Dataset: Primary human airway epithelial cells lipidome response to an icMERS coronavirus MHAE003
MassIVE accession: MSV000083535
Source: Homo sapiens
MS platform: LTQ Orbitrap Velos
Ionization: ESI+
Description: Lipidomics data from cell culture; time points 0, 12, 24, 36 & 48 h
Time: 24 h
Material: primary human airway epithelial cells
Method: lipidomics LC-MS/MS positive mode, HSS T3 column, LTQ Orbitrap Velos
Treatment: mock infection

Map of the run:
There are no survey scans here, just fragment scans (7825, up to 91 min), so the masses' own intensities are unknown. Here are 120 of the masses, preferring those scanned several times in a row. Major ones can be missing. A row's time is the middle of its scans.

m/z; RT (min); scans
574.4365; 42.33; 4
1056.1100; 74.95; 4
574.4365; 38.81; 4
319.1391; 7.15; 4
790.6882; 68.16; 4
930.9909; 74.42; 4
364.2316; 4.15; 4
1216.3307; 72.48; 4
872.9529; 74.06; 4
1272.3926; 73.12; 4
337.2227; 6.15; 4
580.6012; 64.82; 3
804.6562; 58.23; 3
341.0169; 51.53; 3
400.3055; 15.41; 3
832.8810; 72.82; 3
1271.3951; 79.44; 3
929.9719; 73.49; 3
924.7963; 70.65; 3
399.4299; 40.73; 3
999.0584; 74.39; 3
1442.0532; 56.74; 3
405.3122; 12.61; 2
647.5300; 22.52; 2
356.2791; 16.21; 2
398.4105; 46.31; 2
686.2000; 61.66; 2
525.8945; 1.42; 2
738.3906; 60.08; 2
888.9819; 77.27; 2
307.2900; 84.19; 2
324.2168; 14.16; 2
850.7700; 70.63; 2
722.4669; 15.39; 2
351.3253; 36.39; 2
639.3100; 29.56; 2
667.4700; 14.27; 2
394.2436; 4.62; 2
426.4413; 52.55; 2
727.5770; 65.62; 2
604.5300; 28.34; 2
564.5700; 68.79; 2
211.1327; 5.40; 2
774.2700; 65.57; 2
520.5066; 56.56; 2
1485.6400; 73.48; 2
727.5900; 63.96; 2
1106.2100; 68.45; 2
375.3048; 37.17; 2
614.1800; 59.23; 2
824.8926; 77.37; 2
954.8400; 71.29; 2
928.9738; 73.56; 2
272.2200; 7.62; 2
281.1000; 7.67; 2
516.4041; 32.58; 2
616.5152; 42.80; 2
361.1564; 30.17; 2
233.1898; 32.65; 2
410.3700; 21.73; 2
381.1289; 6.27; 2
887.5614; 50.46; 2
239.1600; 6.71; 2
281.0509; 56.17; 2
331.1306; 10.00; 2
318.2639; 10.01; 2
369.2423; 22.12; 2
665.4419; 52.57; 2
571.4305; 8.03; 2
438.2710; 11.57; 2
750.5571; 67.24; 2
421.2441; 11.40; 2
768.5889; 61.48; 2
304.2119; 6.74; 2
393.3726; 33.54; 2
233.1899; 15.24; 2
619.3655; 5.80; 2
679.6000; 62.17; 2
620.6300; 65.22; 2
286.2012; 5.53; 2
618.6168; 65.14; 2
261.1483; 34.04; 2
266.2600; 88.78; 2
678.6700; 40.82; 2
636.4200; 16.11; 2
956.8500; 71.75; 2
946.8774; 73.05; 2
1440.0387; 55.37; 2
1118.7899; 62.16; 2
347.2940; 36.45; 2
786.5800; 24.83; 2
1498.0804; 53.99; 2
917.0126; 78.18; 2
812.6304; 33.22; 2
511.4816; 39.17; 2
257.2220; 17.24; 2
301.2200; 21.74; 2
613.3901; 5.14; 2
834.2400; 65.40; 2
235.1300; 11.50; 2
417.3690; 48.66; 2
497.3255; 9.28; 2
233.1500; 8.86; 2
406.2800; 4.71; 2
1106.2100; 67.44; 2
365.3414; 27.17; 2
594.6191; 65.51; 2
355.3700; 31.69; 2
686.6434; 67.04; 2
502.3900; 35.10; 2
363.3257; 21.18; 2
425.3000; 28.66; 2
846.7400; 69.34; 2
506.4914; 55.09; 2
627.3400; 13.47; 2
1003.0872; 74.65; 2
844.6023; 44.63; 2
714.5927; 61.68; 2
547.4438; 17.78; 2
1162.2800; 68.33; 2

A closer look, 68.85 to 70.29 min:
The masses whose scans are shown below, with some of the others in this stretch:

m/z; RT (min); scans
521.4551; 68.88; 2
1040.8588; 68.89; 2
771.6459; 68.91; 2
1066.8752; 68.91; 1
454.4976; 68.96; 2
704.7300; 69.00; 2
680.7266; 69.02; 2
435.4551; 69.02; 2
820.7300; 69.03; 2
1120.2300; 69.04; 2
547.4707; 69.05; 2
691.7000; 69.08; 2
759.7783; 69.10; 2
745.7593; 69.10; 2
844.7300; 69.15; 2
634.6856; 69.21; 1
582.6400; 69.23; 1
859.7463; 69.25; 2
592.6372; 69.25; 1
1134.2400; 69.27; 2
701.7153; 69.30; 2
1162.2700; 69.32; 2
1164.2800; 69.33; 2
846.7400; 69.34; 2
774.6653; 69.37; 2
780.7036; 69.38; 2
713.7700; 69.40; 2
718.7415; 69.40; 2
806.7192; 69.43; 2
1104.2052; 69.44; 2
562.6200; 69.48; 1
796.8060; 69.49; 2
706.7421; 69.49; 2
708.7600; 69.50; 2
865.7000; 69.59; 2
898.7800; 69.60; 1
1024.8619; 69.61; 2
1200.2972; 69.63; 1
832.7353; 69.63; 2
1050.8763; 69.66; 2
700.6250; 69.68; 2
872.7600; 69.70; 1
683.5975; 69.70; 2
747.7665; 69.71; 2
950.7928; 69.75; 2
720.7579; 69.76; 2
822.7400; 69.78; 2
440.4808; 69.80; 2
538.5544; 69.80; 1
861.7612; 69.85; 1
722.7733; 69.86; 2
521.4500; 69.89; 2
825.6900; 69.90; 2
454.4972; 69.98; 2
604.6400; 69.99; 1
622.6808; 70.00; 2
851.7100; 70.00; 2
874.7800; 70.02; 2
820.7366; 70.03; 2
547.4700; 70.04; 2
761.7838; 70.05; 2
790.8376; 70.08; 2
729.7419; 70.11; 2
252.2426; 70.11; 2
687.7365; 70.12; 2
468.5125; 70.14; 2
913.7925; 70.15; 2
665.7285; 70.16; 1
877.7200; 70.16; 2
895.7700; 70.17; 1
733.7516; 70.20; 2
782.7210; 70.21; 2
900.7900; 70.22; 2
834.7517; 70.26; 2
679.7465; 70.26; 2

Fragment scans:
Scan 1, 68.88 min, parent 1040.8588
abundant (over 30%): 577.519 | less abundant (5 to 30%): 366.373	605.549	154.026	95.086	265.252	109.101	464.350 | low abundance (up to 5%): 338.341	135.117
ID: Best ion formula, uncertain: C68H114NO6+. This scan alone may not settle the call.
Fragment ions:
605.549 C39H73O4+
577.519 C37H69O4+
464.350 C31H46NO2+
366.373 C24H48NO+
338.341 C22H44NO+
265.252 C18H33O+
154.026 C7H6O4+•
135.117 C10H15+
109.101 C8H13+
95.086 C7H11+

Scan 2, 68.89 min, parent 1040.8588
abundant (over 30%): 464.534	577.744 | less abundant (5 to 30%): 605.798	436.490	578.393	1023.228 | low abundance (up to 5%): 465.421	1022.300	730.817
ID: Best ion formula, uncertain: C68H114NO6+. This scan alone may not settle the call.

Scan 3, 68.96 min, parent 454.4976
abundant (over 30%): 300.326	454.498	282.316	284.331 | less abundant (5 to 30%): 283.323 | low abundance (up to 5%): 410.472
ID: Likely formula C30H64NO ([M]+, ion C30H64NO+).
Fragment ions:
454.498 C30H64NO+ precursor
300.326 C19H42NO+
284.331 C19H42N+
282.316 C19H40N+

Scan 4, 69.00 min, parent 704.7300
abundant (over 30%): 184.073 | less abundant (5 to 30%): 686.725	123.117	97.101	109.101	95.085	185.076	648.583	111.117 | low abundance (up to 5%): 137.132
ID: By mass alone: 123.117 C9H15+, 111.117 C8H15+, 109.101 C8H13+, 97.101 C7H13+, 95.085 C7H11+. No formula scored well. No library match.

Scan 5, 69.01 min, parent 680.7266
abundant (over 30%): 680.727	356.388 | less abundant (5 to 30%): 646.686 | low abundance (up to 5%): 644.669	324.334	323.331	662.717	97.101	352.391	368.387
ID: Likely inorganic or metal-containing ion. This scan alone may not settle the call.

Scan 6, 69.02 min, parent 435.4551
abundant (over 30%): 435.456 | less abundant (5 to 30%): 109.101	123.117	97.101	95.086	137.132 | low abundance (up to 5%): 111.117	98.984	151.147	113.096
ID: Likely formula C30H58O ([M+H]+, ion C30H59O+).
Fragment ions:
435.456 C30H59O+ precursor
151.147 C11H19+
137.132 C10H17+
123.117 C9H15+
113.096 C7H13O+
111.117 C8H15+
109.101 C8H13+
97.101 C7H13+
95.086 C7H11+
Structure candidates for C30H58O [M+H]+, most likely first:
CCCCCCCCCCCCCCCCCCCCCCCC=CCCCC(C)=O (in silico) 0.07
cyclotriacontanone, O=C1CCCCCCCCCCCCCCCCCCCCCCCCCCCCC1 0.05
triacont-7-en-11-one, CCCCCCC=CCCC(=O)CCCCCCCCCCCCCCCCCCC 0.04
none of these 0.84

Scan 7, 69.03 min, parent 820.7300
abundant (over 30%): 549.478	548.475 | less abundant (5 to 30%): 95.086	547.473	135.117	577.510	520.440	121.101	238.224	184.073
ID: Best ion formula, uncertain: C51H98NO6+. Likely class: Glycerolipids. This scan alone may not settle the call.
Fragment ions:
577.510 C36H67NO4+•
549.478 C34H63NO4+•
547.473 C35H63O4+
135.117 C10H15+
121.101 C9H13+
95.086 C7H11+

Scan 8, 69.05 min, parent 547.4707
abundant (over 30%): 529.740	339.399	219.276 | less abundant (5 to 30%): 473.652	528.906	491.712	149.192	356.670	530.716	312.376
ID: Ion formula C35H63O4+; adduct and structure open. This scan alone may not settle the call.

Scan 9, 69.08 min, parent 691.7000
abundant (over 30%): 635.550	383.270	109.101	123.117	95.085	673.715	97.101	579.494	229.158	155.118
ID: By mass alone: 123.117 C9H15+, 109.101 C8H13+, 97.101 C7H13+, 95.085 C7H11+. No formula scored well. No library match.

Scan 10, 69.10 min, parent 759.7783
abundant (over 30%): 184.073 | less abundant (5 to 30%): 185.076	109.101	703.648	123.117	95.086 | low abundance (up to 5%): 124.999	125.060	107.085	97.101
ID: By mass alone: 123.117 C9H15+, 109.101 C8H13+, 95.086 C7H11+. No formula scored well. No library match.

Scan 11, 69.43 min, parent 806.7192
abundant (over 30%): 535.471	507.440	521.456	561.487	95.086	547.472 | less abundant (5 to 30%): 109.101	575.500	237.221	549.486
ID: [M+NH4]+ of TG 47:2, C50H92O6 (rule-based lipid annotation).
Fragment ions:
575.500 C37H67O4+
561.487 C36H65O4+
549.486 C35H65O4+
547.472 C35H63O4+
535.471 C34H63O4+
521.456 C33H61O4+
507.440 C32H59O4+
237.221 C16H29O+
109.101 C8H13+
95.086 C7H11+

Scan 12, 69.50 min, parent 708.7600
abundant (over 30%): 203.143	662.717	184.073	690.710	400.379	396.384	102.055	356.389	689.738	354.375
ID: Neutral losses: C2H6O to 662.717. By mass alone: 102.055 C4H8NO2+. No formula scored well. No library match.

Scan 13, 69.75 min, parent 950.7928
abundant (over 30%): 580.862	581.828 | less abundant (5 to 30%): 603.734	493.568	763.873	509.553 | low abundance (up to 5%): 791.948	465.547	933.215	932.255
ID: Best ion formula, uncertain: C57H108NO9+. This scan alone may not settle the call. Much of the strong signal is not assigned to this ion.

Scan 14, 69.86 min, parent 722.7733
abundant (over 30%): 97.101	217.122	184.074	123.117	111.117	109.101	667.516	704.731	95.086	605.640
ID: By mass alone: 123.117 C9H15+, 111.117 C8H15+, 109.101 C8H13+, 97.101 C7H13+, 95.086 C7H11+. No formula scored well. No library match.

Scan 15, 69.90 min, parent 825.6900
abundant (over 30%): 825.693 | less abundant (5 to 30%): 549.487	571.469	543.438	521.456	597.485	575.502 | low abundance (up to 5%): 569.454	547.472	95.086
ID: Likely formula C51H94O6 ([M+Na]+, ion C51H94NaO6+). Likely class: Glycerolipids.
Fragment ions:
825.693 C51H94NaO6+ precursor
597.485 C37H66NaO4+
569.454 C35H62NaO4+
95.086 C7H11+

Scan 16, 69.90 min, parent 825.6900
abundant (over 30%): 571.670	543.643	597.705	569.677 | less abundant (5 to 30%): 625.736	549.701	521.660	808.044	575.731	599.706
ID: Ion formula C51H94NaO6+; adduct and structure open. This scan alone may not settle the call.

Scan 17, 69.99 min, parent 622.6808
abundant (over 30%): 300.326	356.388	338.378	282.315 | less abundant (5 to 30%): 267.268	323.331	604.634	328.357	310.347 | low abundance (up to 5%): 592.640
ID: Likely inorganic or metal-containing ion. This scan alone may not settle the call.

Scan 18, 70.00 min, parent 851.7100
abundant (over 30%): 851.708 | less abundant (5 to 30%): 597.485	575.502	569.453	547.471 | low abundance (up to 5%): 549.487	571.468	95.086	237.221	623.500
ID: Likely formula C53H96O6 ([M+Na]+, ion C53H96NaO6+). Likely class: Glycerolipids.
Fragment ions:
851.708 C53H96NaO6+ precursor
623.500 C39H68NaO4+
237.221 C16H29O+
95.086 C7H11+

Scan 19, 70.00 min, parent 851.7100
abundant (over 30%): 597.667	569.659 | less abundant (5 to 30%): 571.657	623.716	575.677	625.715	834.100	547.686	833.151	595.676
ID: Ion formula C53H96NaO6+; adduct and structure open. This scan alone may not settle the call.

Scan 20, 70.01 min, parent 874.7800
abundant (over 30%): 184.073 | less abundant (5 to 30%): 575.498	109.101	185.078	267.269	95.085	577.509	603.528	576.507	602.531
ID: By mass alone: 109.101 C8H13+, 95.085 C7H11+. No formula scored well. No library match.

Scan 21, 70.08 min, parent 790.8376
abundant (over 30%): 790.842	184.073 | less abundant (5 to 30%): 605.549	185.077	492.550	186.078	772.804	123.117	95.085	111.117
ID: By mass alone: 123.117 C9H15+, 111.117 C8H15+, 95.085 C7H11+. No formula scored well. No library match.

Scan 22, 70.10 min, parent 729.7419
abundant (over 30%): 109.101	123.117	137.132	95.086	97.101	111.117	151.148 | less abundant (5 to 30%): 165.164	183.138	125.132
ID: By mass alone: 165.164 C12H21+, 151.148 C11H19+, 137.132 C10H17+, 125.132 C9H17+, 123.117 C9H15+, 111.117 C8H15+, 109.101 C8H13+, 97.101 C7H13+, 95.086 C7H11+. Candidate ion formulas, none certain: C50H97O2+ 0.31. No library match.

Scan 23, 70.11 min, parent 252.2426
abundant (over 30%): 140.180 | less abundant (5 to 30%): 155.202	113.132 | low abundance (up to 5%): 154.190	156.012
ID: Ion formula C15H30N3+; adduct and structure open. This scan alone may not settle the call. Much of the strong signal is not assigned to this ion.

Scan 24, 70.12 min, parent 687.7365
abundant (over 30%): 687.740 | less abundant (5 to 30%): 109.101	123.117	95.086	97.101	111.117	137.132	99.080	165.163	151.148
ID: By mass alone: 165.163 C12H21+, 151.148 C11H19+, 137.132 C10H17+, 123.117 C9H15+, 111.117 C8H15+, 109.101 C8H13+, 97.101 C7H13+, 95.086 C7H11+. Candidate ion formulas, none certain: C48H95O+ 0.37. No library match.

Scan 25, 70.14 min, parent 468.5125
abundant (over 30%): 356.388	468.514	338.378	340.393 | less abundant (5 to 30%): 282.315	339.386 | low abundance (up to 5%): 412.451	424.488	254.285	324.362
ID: Likely formula C31H66NO ([M]+, ion C31H66NO+).
Fragment ions:
468.514 C31H66NO+ precursor
424.488 C29H62N+ (C2H4O lost)
412.451 C27H58NO+ (C4H8 lost)
356.388 C23H50NO+
340.393 C23H50N+
338.378 C23H48N+
282.315 C19H40N+

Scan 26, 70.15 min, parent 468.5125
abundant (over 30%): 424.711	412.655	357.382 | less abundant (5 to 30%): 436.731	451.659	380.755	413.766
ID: Best ion formula, uncertain: C31H66NO+.

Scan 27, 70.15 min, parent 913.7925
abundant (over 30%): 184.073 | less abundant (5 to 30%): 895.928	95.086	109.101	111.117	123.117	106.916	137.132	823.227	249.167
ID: By mass alone: 137.132 C10H17+, 123.117 C9H15+, 111.117 C8H15+, 109.101 C8H13+, 95.086 C7H11+. No formula scored well. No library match.

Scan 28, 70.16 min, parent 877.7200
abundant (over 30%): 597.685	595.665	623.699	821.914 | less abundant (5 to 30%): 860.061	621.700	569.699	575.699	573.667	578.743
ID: Ion formula C55H98NaO6+; adduct and structure open. This scan alone may not settle the call.

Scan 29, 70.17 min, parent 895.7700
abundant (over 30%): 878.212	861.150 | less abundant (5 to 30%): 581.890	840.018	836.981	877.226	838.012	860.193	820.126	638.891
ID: Best ion formula, uncertain: C56H104NaO6+. Another ion of the same compound would help confirm this.

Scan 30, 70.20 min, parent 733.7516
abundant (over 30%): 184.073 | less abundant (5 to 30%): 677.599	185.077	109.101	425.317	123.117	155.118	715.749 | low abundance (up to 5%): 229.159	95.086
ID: By mass alone: 123.117 C9H15+, 109.101 C8H13+. No formula scored well. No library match.

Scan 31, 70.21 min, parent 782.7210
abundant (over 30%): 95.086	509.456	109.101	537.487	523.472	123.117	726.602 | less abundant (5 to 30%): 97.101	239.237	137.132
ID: Level 3: TG 45:0 | C48H92O6 | [M+NH4]+.
Fragment ions:
537.487 C34H65O4+
523.472 C33H63O4+
509.456 C32H61O4+
239.237 C16H31O+
137.132 C10H17+
123.117 C9H15+
109.101 C8H13+
97.101 C7H13+
95.086 C7H11+

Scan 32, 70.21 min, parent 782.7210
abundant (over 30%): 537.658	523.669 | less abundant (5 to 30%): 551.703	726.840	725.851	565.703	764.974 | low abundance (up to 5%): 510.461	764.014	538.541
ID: Ion formula C48H96NO6+; adduct and structure open. This scan alone may not settle the call.

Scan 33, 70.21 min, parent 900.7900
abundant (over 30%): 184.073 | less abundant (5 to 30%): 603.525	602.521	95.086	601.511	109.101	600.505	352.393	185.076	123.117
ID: By mass alone: 123.117 C9H15+, 109.101 C8H13+, 95.086 C7H11+. No formula scored well. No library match.

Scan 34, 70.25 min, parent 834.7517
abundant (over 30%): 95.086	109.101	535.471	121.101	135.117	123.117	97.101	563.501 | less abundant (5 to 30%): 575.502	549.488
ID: triacylglycerol; TG 49:2; C52H96O6; [M+NH4]+.
Fragment ions:
575.502 C37H67O4+
563.501 C36H67O4+
549.488 C35H65O4+
535.471 C34H63O4+
135.117 C10H15+
123.117 C9H15+
121.101 C9H13+
109.101 C8H13+
97.101 C7H13+
95.086 C7H11+

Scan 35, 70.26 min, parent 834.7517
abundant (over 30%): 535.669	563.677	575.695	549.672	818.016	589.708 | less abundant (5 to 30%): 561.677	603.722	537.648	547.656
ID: Ion formula C52H100NO6+; adduct and structure open. This scan alone may not settle the call.

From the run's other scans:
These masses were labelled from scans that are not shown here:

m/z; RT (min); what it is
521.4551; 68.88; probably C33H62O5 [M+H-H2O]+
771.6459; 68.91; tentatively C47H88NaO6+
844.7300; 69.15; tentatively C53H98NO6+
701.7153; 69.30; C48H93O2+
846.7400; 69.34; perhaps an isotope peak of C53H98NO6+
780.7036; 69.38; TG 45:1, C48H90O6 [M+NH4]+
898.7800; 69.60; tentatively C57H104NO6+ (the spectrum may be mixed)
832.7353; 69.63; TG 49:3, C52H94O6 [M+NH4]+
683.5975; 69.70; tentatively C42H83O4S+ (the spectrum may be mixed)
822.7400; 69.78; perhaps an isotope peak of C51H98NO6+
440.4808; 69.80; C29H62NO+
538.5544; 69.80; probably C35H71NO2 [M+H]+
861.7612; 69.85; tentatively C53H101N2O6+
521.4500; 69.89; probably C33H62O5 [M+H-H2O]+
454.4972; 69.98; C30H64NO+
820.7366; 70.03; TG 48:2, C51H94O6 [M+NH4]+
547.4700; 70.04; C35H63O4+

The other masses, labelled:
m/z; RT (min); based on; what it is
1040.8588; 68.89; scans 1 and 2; tentatively C68H114NO6+
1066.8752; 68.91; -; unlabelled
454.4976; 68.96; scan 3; probably C30H64NO [M]+
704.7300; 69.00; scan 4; unlabelled
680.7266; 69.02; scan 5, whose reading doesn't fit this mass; unlabelled
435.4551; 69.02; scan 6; probably C30H58O [M+H]+
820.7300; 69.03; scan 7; tentatively C51H98NO6+
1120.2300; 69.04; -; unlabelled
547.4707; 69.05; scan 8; probably C35H63O4+
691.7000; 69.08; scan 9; unlabelled
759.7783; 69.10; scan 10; unlabelled
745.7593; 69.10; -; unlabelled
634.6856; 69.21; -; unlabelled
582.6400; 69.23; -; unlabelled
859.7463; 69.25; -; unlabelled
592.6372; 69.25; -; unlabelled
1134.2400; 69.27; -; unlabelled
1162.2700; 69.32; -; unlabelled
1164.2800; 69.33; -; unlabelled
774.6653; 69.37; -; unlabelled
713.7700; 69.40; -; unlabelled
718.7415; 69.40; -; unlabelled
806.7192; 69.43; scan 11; TG 47:2, C50H92O6 [M+NH4]+
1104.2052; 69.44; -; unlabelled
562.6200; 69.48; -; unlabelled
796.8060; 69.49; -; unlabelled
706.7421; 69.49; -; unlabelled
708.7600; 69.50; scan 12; unlabelled
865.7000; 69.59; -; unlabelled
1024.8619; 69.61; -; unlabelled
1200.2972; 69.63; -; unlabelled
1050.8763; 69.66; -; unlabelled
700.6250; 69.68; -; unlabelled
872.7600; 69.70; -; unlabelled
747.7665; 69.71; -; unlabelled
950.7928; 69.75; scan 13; tentatively C57H108NO9+ (the spectrum may be mixed)
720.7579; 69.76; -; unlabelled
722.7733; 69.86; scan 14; unlabelled
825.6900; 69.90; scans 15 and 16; probably C51H94O6 [M+Na]+
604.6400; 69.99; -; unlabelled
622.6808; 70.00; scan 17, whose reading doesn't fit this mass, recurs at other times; unlabelled (perhaps background, or a peak's tail)
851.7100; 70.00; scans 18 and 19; probably C53H96O6 [M+Na]+
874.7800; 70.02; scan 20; unlabelled
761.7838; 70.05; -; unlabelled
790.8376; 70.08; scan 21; unlabelled
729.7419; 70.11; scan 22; unlabelled
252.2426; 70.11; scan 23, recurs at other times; probably C15H30N3+ (the spectrum may be mixed) (perhaps background, or a peak's tail)
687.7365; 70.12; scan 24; unlabelled
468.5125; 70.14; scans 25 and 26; probably C31H66NO [M]+
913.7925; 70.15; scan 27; unlabelled
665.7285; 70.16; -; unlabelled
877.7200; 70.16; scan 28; probably C55H98NaO6+
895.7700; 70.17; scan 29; tentatively C56H104NaO6+
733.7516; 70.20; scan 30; unlabelled
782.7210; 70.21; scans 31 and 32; TG 45:0, C48H92O6 [M+NH4]+
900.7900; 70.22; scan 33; unlabelled
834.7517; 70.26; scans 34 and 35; TG 49:2, C52H96O6 [M+NH4]+
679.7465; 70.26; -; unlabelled